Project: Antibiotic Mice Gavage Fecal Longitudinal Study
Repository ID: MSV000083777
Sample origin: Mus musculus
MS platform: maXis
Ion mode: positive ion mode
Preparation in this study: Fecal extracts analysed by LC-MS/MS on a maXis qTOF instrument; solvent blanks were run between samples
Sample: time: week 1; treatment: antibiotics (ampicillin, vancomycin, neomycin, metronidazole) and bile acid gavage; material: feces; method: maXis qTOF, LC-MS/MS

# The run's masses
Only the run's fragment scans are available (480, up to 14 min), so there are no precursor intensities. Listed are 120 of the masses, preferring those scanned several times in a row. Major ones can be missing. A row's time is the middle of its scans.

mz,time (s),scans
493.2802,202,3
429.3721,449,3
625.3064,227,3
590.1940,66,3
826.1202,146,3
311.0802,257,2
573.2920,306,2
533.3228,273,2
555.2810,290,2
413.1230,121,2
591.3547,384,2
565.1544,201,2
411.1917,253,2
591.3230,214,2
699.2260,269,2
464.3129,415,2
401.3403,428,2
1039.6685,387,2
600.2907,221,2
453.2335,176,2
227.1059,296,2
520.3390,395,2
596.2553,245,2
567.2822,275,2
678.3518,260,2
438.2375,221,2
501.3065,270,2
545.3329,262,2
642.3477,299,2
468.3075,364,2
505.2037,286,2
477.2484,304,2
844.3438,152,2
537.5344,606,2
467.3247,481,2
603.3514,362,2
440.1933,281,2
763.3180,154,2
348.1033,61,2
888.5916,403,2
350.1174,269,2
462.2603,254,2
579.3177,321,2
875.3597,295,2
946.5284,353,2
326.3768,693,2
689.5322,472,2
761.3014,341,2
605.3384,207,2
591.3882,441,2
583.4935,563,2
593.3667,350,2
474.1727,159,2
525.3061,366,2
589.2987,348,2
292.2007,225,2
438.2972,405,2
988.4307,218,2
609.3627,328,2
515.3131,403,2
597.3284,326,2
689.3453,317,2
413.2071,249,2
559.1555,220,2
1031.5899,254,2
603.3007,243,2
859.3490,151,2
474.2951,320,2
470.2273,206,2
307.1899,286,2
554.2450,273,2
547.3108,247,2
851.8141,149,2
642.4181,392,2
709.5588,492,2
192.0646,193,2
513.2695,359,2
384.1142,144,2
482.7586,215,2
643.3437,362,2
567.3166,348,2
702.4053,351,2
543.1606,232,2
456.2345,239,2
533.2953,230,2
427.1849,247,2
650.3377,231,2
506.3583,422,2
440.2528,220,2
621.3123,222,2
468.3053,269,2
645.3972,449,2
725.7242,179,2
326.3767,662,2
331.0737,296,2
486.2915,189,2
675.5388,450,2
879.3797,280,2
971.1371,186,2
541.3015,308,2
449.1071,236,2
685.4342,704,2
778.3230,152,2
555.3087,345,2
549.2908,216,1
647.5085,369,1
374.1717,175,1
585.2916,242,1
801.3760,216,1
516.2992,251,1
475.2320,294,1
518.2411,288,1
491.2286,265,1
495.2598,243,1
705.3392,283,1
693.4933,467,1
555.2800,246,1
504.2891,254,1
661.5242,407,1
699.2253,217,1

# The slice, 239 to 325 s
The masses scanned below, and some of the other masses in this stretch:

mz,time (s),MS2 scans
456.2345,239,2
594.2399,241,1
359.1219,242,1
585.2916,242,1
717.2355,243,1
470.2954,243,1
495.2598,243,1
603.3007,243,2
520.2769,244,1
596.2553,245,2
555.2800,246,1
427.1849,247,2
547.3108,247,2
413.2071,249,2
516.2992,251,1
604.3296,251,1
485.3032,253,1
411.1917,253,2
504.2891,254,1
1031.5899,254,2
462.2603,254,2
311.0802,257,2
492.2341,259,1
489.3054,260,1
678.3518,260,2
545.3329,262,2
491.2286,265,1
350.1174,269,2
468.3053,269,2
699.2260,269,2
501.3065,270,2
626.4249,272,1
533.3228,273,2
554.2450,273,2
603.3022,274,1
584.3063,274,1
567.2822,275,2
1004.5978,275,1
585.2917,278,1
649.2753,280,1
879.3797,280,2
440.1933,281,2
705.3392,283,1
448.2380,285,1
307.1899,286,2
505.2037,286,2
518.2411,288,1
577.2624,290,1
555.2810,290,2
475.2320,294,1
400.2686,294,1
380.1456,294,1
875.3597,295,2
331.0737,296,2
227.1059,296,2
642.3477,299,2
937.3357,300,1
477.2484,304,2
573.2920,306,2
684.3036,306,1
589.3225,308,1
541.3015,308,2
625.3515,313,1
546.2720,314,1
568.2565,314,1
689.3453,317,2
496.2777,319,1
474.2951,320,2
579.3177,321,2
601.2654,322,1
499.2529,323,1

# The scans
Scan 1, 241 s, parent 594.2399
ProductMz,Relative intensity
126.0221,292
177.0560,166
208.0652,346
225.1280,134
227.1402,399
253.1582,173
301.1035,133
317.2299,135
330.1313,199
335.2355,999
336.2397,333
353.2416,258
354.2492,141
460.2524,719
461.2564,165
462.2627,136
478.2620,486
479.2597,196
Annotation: Likely formula C26H43NO10S2 ([M+H]+, ion C26H44NO10S2+). Confidence 0.81. Class: Steroids and steroid derivatives.
Peaks: 460.2524 C22H38NO9+ (loss of C4H6OS2); 354.2492 C16H36NO7+; 335.2355 C24H31O+; 317.2299 C21H33S+; 301.1035 C21H17S+; 253.1582 C18H21O+; 225.1280 C16H17O+; 126.0221 C2H8NO3S+
Candidates for C26H43NO10S2 [M+H]+, with the chance of each: CC(CCC(=O)NCCS(=O)(=O)O)C1CCC2C3C(=O)CC4CC(OS(=O)(=O)O)CCC4(C)C3CC(O)C12C (in silico) (0.04); CC(CCC(=O)NCCS(=O)(=O)O)C1CCC2C3C(OS(=O)(=O)O)CC4CC(=O)CCC4(C)C3CC(O)C12C (in silico) (0.03); CC(CCC(=O)NCCS(=O)(=O)O)C1CCC2C3C(O)CC4CC(=O)CCC4(C)C3CC(OS(=O)(=O)O)C12C (in silico) (0.03); other (0.90)

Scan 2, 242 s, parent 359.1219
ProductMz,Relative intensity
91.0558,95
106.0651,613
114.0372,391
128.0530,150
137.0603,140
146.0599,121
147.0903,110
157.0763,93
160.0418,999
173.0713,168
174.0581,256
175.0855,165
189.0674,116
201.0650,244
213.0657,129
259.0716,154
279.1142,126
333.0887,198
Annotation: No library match. No confident formula. Low-mass fragments fit 157.0763 C10H9N2+, 106.0651 C7H8N+.

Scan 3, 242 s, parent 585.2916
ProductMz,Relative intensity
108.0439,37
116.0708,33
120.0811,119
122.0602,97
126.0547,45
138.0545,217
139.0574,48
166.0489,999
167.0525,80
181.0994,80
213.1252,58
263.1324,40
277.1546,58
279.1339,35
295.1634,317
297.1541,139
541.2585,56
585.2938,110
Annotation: Ion formula probably C30H41N4O8+. This ion alone may not settle the call. Confidence 0.84.
Peaks: 585.2938 C30H41N4O8+ (precursor); 297.1541 C12H25O8+; 277.1546 C15H21N2O3+; 166.0489 C8H8NO3+; 138.0545 C7H8NO2+; 126.0547 C6H8NO2+; 122.0602 C7H8NO+; 120.0811 C8H10N+

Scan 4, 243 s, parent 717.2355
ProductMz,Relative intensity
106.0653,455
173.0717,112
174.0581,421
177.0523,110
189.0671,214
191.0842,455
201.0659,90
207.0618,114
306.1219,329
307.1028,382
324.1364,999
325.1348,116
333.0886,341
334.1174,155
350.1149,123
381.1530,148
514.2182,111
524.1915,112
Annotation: Likely formula C32H40N6O9S2 ([M+H]+, ion C32H41N6O9S2+). Confidence 0.78.
Peaks: 350.1149 C8H24N5O6S2+; 191.0842 C7H15N2O2S+; 177.0523 C6H5N6O+; 174.0581 C7H12NO2S+; 106.0653 C7H8N+
Candidates for C32H40N6O9S2 [M+H]+, with the chance of each: CC1(C)SC(CN(C(=O)O)C(=O)C(NC(=O)C(NC(=O)C(N)c2ccccc2)C2NC(C(=O)O)C(C)(C)S2)c2ccccc2)NC1C(=O)O (0.40); CC1(C)SC(C(NC(=O)C(NC(=O)C(NC(=O)C(N)c2ccccc2)C2NC(C(=O)O)C(C)(C)S2)c2ccccc2)C(=O)O)NC1C(=O)O (0.19); other (0.41)

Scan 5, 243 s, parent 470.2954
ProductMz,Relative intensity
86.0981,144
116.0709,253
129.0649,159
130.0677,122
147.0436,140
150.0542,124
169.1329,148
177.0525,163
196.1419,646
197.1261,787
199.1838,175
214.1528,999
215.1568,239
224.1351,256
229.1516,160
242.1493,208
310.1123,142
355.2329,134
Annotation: Ion formula probably C22H40N5O6+.

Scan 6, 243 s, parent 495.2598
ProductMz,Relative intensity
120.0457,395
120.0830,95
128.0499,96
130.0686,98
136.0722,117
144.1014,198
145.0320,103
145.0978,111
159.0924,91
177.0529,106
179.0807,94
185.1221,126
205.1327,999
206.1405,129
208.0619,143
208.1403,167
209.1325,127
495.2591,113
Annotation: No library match. No confident formula. Low-mass fragments fit 144.1014 C7H14NO2+, 128.0499 C9H6N+.

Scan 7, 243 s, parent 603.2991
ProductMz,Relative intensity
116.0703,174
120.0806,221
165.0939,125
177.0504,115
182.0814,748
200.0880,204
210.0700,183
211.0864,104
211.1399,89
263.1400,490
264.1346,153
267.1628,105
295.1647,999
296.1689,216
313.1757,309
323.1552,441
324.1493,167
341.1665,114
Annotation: Likely formula C30H42N4O9 ([M+H]+, ion C30H43N4O9+). Confidence 0.85. Class: Carboxylic acids and derivatives.
Peaks: 341.1665 C11H25N4O8+; 324.1493 C22H18N3+; 313.1757 C15H25N2O5+; 295.1647 C15H23N2O4+; 264.1346 C13H18N3O3+; 211.1399 C6H19N4O4+; 211.0864 C13H11N2O+; 200.0880 C4H14N3O6+; 182.0814 C9H12NO3+; 177.0504 C5H9N2O5+; 120.0806 C8H10N+; 116.0703 C5H10NO2+

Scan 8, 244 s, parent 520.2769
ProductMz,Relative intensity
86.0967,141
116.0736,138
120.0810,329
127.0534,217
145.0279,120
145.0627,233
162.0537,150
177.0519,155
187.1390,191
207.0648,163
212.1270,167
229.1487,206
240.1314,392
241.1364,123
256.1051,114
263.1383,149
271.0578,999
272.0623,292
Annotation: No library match. No confident formula. Low-mass fragments fit 127.0534 C10H7+, 120.0810 C8H10N+, 86.0967 C5H12N+. Often a marker: 120.0810 (phenylalanine immonium); isomers are possible.

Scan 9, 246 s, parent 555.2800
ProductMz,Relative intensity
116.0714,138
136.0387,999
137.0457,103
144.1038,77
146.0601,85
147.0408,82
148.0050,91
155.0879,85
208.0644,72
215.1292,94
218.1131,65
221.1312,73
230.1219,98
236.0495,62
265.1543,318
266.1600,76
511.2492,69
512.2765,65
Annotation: Ion formula probably C29H39N4O7+. Confidence 0.54.
Peaks: 512.2765 C28H38N3O6+ (loss of HNCO); 265.1543 C14H21N2O3+; 221.1312 C17H17+; 218.1131 C8H16N3O4+; 215.1292 C12H15N4+; 147.0408 C4H7N2O4+; 146.0601 C9H8NO+; 137.0457 C5H5N4O+; 136.0387 C7H6NO2+; 116.0714 C5H10NO2+

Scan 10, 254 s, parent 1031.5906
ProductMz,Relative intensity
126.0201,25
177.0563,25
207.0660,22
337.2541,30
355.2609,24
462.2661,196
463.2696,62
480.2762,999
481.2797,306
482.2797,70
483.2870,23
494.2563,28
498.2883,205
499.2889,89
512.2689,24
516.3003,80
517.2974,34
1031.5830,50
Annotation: Ion formula C52H91N2O14S2+; adduct and structure open. Confidence 1.00. Class: Steroids and steroid derivatives.
Peaks: 1031.5830 C52H91N2O14S2+ (precursor); 462.2661 C26H40NO4S+

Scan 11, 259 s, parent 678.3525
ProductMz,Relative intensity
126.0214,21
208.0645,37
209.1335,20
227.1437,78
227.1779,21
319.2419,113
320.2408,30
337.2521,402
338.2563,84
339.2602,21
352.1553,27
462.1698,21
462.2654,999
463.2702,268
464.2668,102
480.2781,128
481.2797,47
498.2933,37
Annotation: Likely formula C32H55NO12S ([M+H]+, ion C32H56NO12S+). Confidence 0.95. Class: Steroids and steroid derivatives.
Peaks: 464.2668 C22H42NO7S+; 337.2521 C24H33O+; 319.2419 C24H31+; 227.1437 C16H19O+
Candidates for C32H55NO12S [M+H]+, with the chance of each: CC(CCC(=O)NCCS(=O)(=O)O)C1CCC2C3C(O)CC4CC(OC5OC(CO)C(O)C(O)C5O)CCC4(C)C3CC(O)C12C (0.43); other (0.57)

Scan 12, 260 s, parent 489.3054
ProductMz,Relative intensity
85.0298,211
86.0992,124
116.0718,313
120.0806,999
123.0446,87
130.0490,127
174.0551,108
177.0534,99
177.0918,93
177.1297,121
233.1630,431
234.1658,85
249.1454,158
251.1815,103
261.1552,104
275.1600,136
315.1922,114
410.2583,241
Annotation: Ion formula probably C26H41N4O5+.

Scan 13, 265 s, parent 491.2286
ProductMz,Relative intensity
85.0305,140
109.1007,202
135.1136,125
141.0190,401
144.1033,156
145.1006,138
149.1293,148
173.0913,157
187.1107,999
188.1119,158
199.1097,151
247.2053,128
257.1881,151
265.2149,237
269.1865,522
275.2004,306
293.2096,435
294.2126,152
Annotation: Ion formula probably C26H35O9+. This scan alone may not settle the call. Confidence 0.62.
Peaks: 293.2096 C18H29O3+ (loss of C8H6O6); 275.2004 C18H27O2+; 265.2149 C17H29O2+; 247.2053 C17H27O+; 187.1107 C13H15O+; 145.1006 C11H13+; 141.0190 C6H5O4+; 109.1007 C8H13+

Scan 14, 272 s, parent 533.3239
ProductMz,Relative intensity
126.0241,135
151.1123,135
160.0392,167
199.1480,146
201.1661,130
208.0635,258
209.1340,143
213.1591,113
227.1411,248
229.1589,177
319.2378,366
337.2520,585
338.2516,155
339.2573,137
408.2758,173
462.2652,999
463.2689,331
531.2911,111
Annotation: Taurocholic acid, CC(CCC(=O)NCCS(=O)(=O)O)C1CCC2C3C(O)CC4CC(O)CCC4(C)C3CC(O)C12C or a close isomer (C26H45NO7S, [M+NH4]+). Confidence 0.93. Class: Steroids and steroid derivatives.
Peaks: 462.2652 C26H40NO4S+; 408.2758 C20H42NO5S+ (loss of C6H7NO2); 338.2516 C20H36NOS+ (loss of C6H13NO6); 319.2378 C19H31N2O2+; 229.1589 C16H21O+; 213.1591 C11H21N2O2+; 208.0635 C7H14NO4S+; 201.1661 C12H25S+; 199.1480 C15H19+; 160.0392 C9H6NO2+; 151.1123 C10H15O+; 126.0241 C5H6N2S+•
Candidates for C26H45NO7S [M+NH4]+, with the chance of each: Taurocholic acid, CC(CCC(=O)NCCS(=O)(=O)O)C1CCC2C3C(O)CC4CC(O)CCC4(C)C3CC(O)C12C (0.48); CC(CCC(=O)NCCS(=O)(=O)O)C1CCC2C3(O)CCC4CC(O)CCC4(C)C3CC(O)C12C (0.12); other (0.40)

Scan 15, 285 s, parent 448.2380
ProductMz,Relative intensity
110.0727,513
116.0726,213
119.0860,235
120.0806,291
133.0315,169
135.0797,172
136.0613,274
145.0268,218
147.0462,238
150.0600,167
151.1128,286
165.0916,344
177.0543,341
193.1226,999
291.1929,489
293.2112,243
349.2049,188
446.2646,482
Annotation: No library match. No confident formula. Low-mass fragments fit 136.0613 C5H6N5+, 120.0806 C8H10N+, 119.0860 C9H11+. Often a marker: 136.0613 (protonated adenine), 120.0806 (phenylalanine immonium); isomers are possible.

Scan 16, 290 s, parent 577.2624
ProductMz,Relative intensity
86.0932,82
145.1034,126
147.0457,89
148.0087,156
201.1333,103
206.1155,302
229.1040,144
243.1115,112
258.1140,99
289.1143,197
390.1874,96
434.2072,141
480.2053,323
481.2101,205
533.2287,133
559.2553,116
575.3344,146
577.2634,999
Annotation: Likely formula C29H38N4O7 ([M+Na]+, ion C29H38N4NaO7+). This ion alone may not settle the call. Confidence 0.81.
Peaks: 577.2634 C29H38N4NaO7+ (precursor); 390.1874 C19H29NNaO6+ (loss of C10H9N3O); 258.1140 C18H14N2+•; 243.1115 C14H15N2O2+; 229.1040 C9H18NaO5+; 206.1155 C10H17NNaO2+

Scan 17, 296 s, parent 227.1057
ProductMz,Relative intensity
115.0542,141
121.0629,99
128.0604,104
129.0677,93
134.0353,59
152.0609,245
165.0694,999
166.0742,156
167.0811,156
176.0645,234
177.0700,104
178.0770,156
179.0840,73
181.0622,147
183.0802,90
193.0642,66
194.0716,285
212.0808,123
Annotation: Likely formula C15H14O2 ([M+H]+, ion C15H15O2+). This scan alone may not settle the call. Confidence 0.91.
Peaks: 194.0716 C14H10O+•; 193.0642 C14H9O+; 183.0802 C13H11O+ (loss of C2H4O); 178.0770 C14H10+•; 165.0694 C13H9+ (loss of C2H6O2); 152.0609 C12H8+•; 115.0542 C9H7+ (loss of C6H8O2)
Candidates for C15H14O2 [M+H]+, with the chance of each: Pinosylvin methyl ether, COc1cc(O)cc(C=Cc2ccccc2)c1 (0.27); 2-methoxy-5-[(E)-2-phenylethenyl]phenol, COc1ccc(C=Cc2ccccc2)cc1O (0.04); 5-methoxy-2-[(E)-2-phenylethenyl]phenol, COc1ccc(C=Cc2ccccc2)c(O)c1 (0.04); other (0.65)

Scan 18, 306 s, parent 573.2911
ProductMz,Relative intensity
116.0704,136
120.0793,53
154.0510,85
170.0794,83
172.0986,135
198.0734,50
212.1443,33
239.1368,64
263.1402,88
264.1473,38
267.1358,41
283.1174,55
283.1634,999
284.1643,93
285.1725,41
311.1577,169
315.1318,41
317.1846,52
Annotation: Ion formula probably C29H41N4O8+. This scan alone may not settle the call. Confidence 0.77.
Peaks: 317.1846 C18H25N2O3+; 283.1174 C14H19O6+; 172.0986 C11H12N2+•; 116.0704 C5H10NO2+

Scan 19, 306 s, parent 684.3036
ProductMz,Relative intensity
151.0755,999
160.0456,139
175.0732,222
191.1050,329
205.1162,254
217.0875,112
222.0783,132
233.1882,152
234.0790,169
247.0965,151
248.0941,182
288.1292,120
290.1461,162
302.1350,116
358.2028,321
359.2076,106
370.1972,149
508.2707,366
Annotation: Ion formula probably C33H50NO12S+. Confidence 0.58.
Peaks: 508.2707 C27H42NO6S+ (loss of C6H8O6); 370.1972 C19H30O7+•; 358.2028 C18H32NO4S+; 302.1350 C14H22O7+•; 288.1292 C9H22NO9+; 248.0941 C10H18NO4S+; 247.0965 C14H15O4+; 234.0790 C9H16NO4S+; 222.0783 C8H16NO4S+; 217.0875 C16H11N+•; 151.0755 C9H11O2+
Candidates for C33H49NO12S [M+H]+, with the chance of each: CC(=CCCC1(C)CCc2cc(OC3OC(C(=O)O)C(O)C(O)C3O)c(C)c(C)c2O1)CCC=C(C)CCC(=O)NCCS(=O)(=O)O (in silico) (0.14); other (0.86)

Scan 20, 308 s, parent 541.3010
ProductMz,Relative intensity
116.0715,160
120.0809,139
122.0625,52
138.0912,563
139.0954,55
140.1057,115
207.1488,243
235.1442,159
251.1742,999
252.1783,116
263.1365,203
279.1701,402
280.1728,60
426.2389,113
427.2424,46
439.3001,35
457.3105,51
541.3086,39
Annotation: Likely formula C29H40N4O6 ([M+H]+, ion C29H41N4O6+). Confidence 0.72.
Peaks: 426.2389 C24H32N3O4+ (loss of C5H9NO2); 279.1701 C15H23N2O3+; 251.1742 C14H23N2O2+; 235.1442 C13H19N2O2+; 207.1488 C12H19N2O+; 138.0912 C8H12NO+; 120.0809 C8H10N+

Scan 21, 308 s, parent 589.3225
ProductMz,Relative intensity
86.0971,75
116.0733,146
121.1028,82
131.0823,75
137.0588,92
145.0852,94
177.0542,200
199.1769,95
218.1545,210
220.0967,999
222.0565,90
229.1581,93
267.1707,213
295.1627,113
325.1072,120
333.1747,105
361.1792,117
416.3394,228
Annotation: Ion formula probably C30H45N4O8+. The call may need more than this one scan. Confidence 0.74.
Peaks: 325.1072 C19H17O5+; 267.1707 C14H23N2O3+; 229.1581 C16H21O+; 220.0967 C12H14NO3+; 218.1545 C14H20NO+; 177.0542 C10H9O3+; 145.0852 C7H13O3+; 137.0588 C8H9O2+; 131.0823 C5H11N2O2+; 86.0971 C5H12N+
Candidates for C15H22N2O4 [2M+H]+, with the chance of each: H-Tyr-Leu-OH, CC(C)CC(NC(=O)C(N)Cc1ccc(O)cc1)C(=O)O (0.21); H-Tyr-Ile-OH, CCC(C)C(NC(=O)C(N)Cc1ccc(O)cc1)C(=O)O (0.17); other (0.62)

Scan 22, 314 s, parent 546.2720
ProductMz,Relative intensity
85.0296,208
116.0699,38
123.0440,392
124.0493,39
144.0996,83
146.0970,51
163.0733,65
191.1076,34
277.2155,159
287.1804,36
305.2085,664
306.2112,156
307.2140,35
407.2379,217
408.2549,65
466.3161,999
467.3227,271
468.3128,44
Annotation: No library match. No confident formula. Precursor loses SO3 to 466.3161. Low-mass fragments fit 123.0440 C7H7O2+.

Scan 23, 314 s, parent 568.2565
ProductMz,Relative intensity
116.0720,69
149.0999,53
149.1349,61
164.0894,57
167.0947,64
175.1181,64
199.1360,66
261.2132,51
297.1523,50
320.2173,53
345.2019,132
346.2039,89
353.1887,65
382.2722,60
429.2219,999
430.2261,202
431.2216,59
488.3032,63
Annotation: Ion formula probably C26H43NNaO9S+. This ion alone may not settle the call.

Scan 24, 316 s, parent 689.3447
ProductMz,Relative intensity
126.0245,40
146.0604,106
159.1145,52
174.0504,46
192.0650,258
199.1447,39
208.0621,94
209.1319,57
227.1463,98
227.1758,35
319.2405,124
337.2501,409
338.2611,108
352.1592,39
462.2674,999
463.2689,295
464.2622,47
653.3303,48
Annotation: Ion formula probably C36H53N2O9S+. Confidence 0.53.
Peaks: 338.2611 C24H34O+•; 337.2501 C16H37N2O3S+; 227.1463 C13H23OS+; 192.0650 C10H10NO3+; 146.0604 C9H8NO+
Candidates for C36H52N2O9S [M+H]+, with the chance of each: CC(CCC(=O)NCCS(=O)(=O)O)C1CCC2C3C(O)CC4CC(OC(=O)CC5C(=O)Nc6ccccc65)CCC4(C)C3CC(O)C12C (in silico) (0.16); other (0.84)

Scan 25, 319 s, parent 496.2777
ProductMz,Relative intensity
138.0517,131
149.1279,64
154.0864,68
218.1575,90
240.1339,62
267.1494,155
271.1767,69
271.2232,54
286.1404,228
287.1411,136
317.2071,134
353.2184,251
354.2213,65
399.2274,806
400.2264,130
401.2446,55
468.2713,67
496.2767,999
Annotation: Ion formula probably C26H39N3NaO5+. This ion alone may not settle the call. Confidence 0.70.
Peaks: 496.2767 C26H39N3NaO5+ (precursor); 401.2446 C23H33N2O4+ (loss of C3H6NNaO); 399.2274 C23H31N2O4+ (loss of C3H8NNaO); 353.2184 C20H30N2NaO2+ (loss of C6H9NO3); 287.1411 C19H20NaO+; 271.1767 C15H24N2NaO+; 267.1494 C17H19N2O+; 240.1339 C11H18N3O3+; 154.0864 C8H12NO2+; 149.1279 C6H17N2O2+

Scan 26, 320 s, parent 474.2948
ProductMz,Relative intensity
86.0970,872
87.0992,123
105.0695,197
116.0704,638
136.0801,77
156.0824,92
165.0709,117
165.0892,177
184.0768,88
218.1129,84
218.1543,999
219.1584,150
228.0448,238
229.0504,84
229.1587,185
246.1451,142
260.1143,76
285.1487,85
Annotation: Ion formula probably C26H40N3O5+. Confidence 0.66.
Peaks: 285.1487 C18H21O3+ (loss of C8H19N3O2); 246.1451 C10H20N3O4+; 229.1587 C16H21O+; 218.1543 C14H20NO+; 218.1129 C8H16N3O4+; 165.0892 C8H11N3O+•; 116.0704 C5H10NO2+; 105.0695 C8H9+; 86.0970 C5H12N+

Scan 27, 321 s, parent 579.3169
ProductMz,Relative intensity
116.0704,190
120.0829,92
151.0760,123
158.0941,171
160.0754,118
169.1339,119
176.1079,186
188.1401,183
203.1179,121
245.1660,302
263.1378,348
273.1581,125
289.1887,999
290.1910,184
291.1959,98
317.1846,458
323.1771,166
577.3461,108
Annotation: Likely formula C32H42N4O6 ([M+H]+, ion C32H43N4O6+). This scan alone may not settle the call. Confidence 0.77.
Peaks: 317.1846 C18H25N2O3+; 263.1378 C14H19N2O3+; 203.1179 C12H15N2O+; 169.1339 C9H17N2O+; 160.0754 C10H10NO+; 151.0760 C9H11O2+; 116.0704 C5H10NO2+

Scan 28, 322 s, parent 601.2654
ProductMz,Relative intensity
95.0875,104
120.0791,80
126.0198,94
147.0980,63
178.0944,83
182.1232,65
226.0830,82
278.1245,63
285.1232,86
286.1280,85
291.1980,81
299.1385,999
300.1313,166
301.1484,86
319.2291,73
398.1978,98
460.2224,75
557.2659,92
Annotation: Likely formula C33H36N4O7 ([M+H]+, ion C33H37N4O7+). Confidence 0.85. Class: Tetrapyrroles and derivatives. This scan alone may not settle the call.
Peaks: 460.2224 C27H30N3O4+ (loss of C6H7NO3); 300.1313 C13H20N2O6+•; 299.1385 C17H19N2O3+; 286.1280 C13H20NO6+; 285.1232 C16H17N2O3+

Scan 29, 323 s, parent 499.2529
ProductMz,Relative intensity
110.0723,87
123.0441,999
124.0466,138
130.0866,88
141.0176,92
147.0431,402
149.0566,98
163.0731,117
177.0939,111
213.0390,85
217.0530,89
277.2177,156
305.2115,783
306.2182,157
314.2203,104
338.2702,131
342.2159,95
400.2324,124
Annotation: Ion formula probably C25H39O10+. This ion alone may not settle the call. Confidence 0.51.
Peaks: 306.2182 C19H30O3+•; 305.2115 C19H29O3+ (loss of C6H10O7); 213.0390 C9H9O6+; 147.0431 C9H7O2+; 141.0176 C6H5O4+; 123.0441 C7H7O2+

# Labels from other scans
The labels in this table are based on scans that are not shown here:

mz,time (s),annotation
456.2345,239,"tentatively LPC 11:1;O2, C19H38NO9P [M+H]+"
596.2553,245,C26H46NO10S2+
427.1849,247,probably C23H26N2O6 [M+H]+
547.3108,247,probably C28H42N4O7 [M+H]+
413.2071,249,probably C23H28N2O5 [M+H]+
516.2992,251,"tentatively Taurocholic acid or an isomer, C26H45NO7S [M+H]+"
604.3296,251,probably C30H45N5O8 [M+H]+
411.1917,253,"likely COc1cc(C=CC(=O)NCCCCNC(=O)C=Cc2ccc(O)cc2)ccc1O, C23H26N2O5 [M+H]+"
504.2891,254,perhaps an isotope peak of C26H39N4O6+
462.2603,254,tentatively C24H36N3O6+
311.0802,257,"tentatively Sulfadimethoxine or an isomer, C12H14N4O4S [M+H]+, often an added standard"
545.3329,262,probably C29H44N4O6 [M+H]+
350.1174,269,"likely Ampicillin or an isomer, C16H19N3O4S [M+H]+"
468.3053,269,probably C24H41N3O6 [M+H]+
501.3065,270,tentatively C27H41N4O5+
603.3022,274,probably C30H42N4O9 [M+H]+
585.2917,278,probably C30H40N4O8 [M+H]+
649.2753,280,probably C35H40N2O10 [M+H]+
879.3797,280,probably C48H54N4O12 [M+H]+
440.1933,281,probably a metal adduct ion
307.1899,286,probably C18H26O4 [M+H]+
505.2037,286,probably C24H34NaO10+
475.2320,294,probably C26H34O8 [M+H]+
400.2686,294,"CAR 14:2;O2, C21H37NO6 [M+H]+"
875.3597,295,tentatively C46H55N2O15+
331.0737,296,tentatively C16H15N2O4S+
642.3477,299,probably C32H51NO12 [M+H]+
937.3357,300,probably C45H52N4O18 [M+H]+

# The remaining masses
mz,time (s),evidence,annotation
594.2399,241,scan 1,probably C26H43NO10S2 [M+H]+
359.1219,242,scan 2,unknown
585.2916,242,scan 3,tentatively C30H41N4O8+
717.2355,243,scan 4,probably C32H40N6O9S2 [M+H]+
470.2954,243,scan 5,tentatively C22H40N5O6+
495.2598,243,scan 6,unknown
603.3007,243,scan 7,probably C30H42N4O9 [M+H]+
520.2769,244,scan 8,unknown
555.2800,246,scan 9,tentatively C29H39N4O7+
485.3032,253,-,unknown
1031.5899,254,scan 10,C52H91N2O14S2+
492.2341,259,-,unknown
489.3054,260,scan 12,tentatively C26H41N4O5+
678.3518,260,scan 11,probably C32H55NO12S [M+H]+
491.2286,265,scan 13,tentatively C26H35O9+
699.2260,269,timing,probably [2M+H]+ of the molecule that gives 350.1174 (likely Ampicillin or an isomer)
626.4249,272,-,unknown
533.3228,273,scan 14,"Taurocholic acid or an isomer, C26H45NO7S [M+NH4]+"
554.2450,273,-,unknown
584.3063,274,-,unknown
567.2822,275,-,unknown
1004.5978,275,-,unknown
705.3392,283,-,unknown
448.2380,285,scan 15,unknown
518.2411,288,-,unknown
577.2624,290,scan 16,probably C29H38N4O7 [M+Na]+
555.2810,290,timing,probably [M+H]+ of the molecule that gives 577.2624 (C29H38N4O7)
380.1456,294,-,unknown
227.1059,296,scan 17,probably C15H14O2 [M+H]+
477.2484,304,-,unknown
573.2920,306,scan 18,tentatively C29H41N4O8+
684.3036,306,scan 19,tentatively C33H50NO12S+
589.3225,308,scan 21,tentatively C30H45N4O8+
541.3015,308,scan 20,probably C29H40N4O6 [M+H]+
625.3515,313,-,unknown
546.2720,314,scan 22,unknown
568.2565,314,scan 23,tentatively C26H43NNaO9S+
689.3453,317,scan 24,tentatively C36H53N2O9S+
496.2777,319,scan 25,tentatively C26H39N3NaO5+
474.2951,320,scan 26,tentatively C26H40N3O5+
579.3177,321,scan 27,probably C32H42N4O6 [M+H]+
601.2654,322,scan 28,probably C33H36N4O7 [M+H]+
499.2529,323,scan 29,tentatively C25H39O10+

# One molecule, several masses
- At 269 s, 2 masses probably come from one molecule, likely Ampicillin or an isomer (C16H19N3O4S): 350.1174 [M+H]+ and 699.2260 [2M+H]+.
- At 290 s, 2 masses probably come from one molecule, C29H38N4O7: 577.2624 [M+Na]+ and 555.2810 [M+H]+.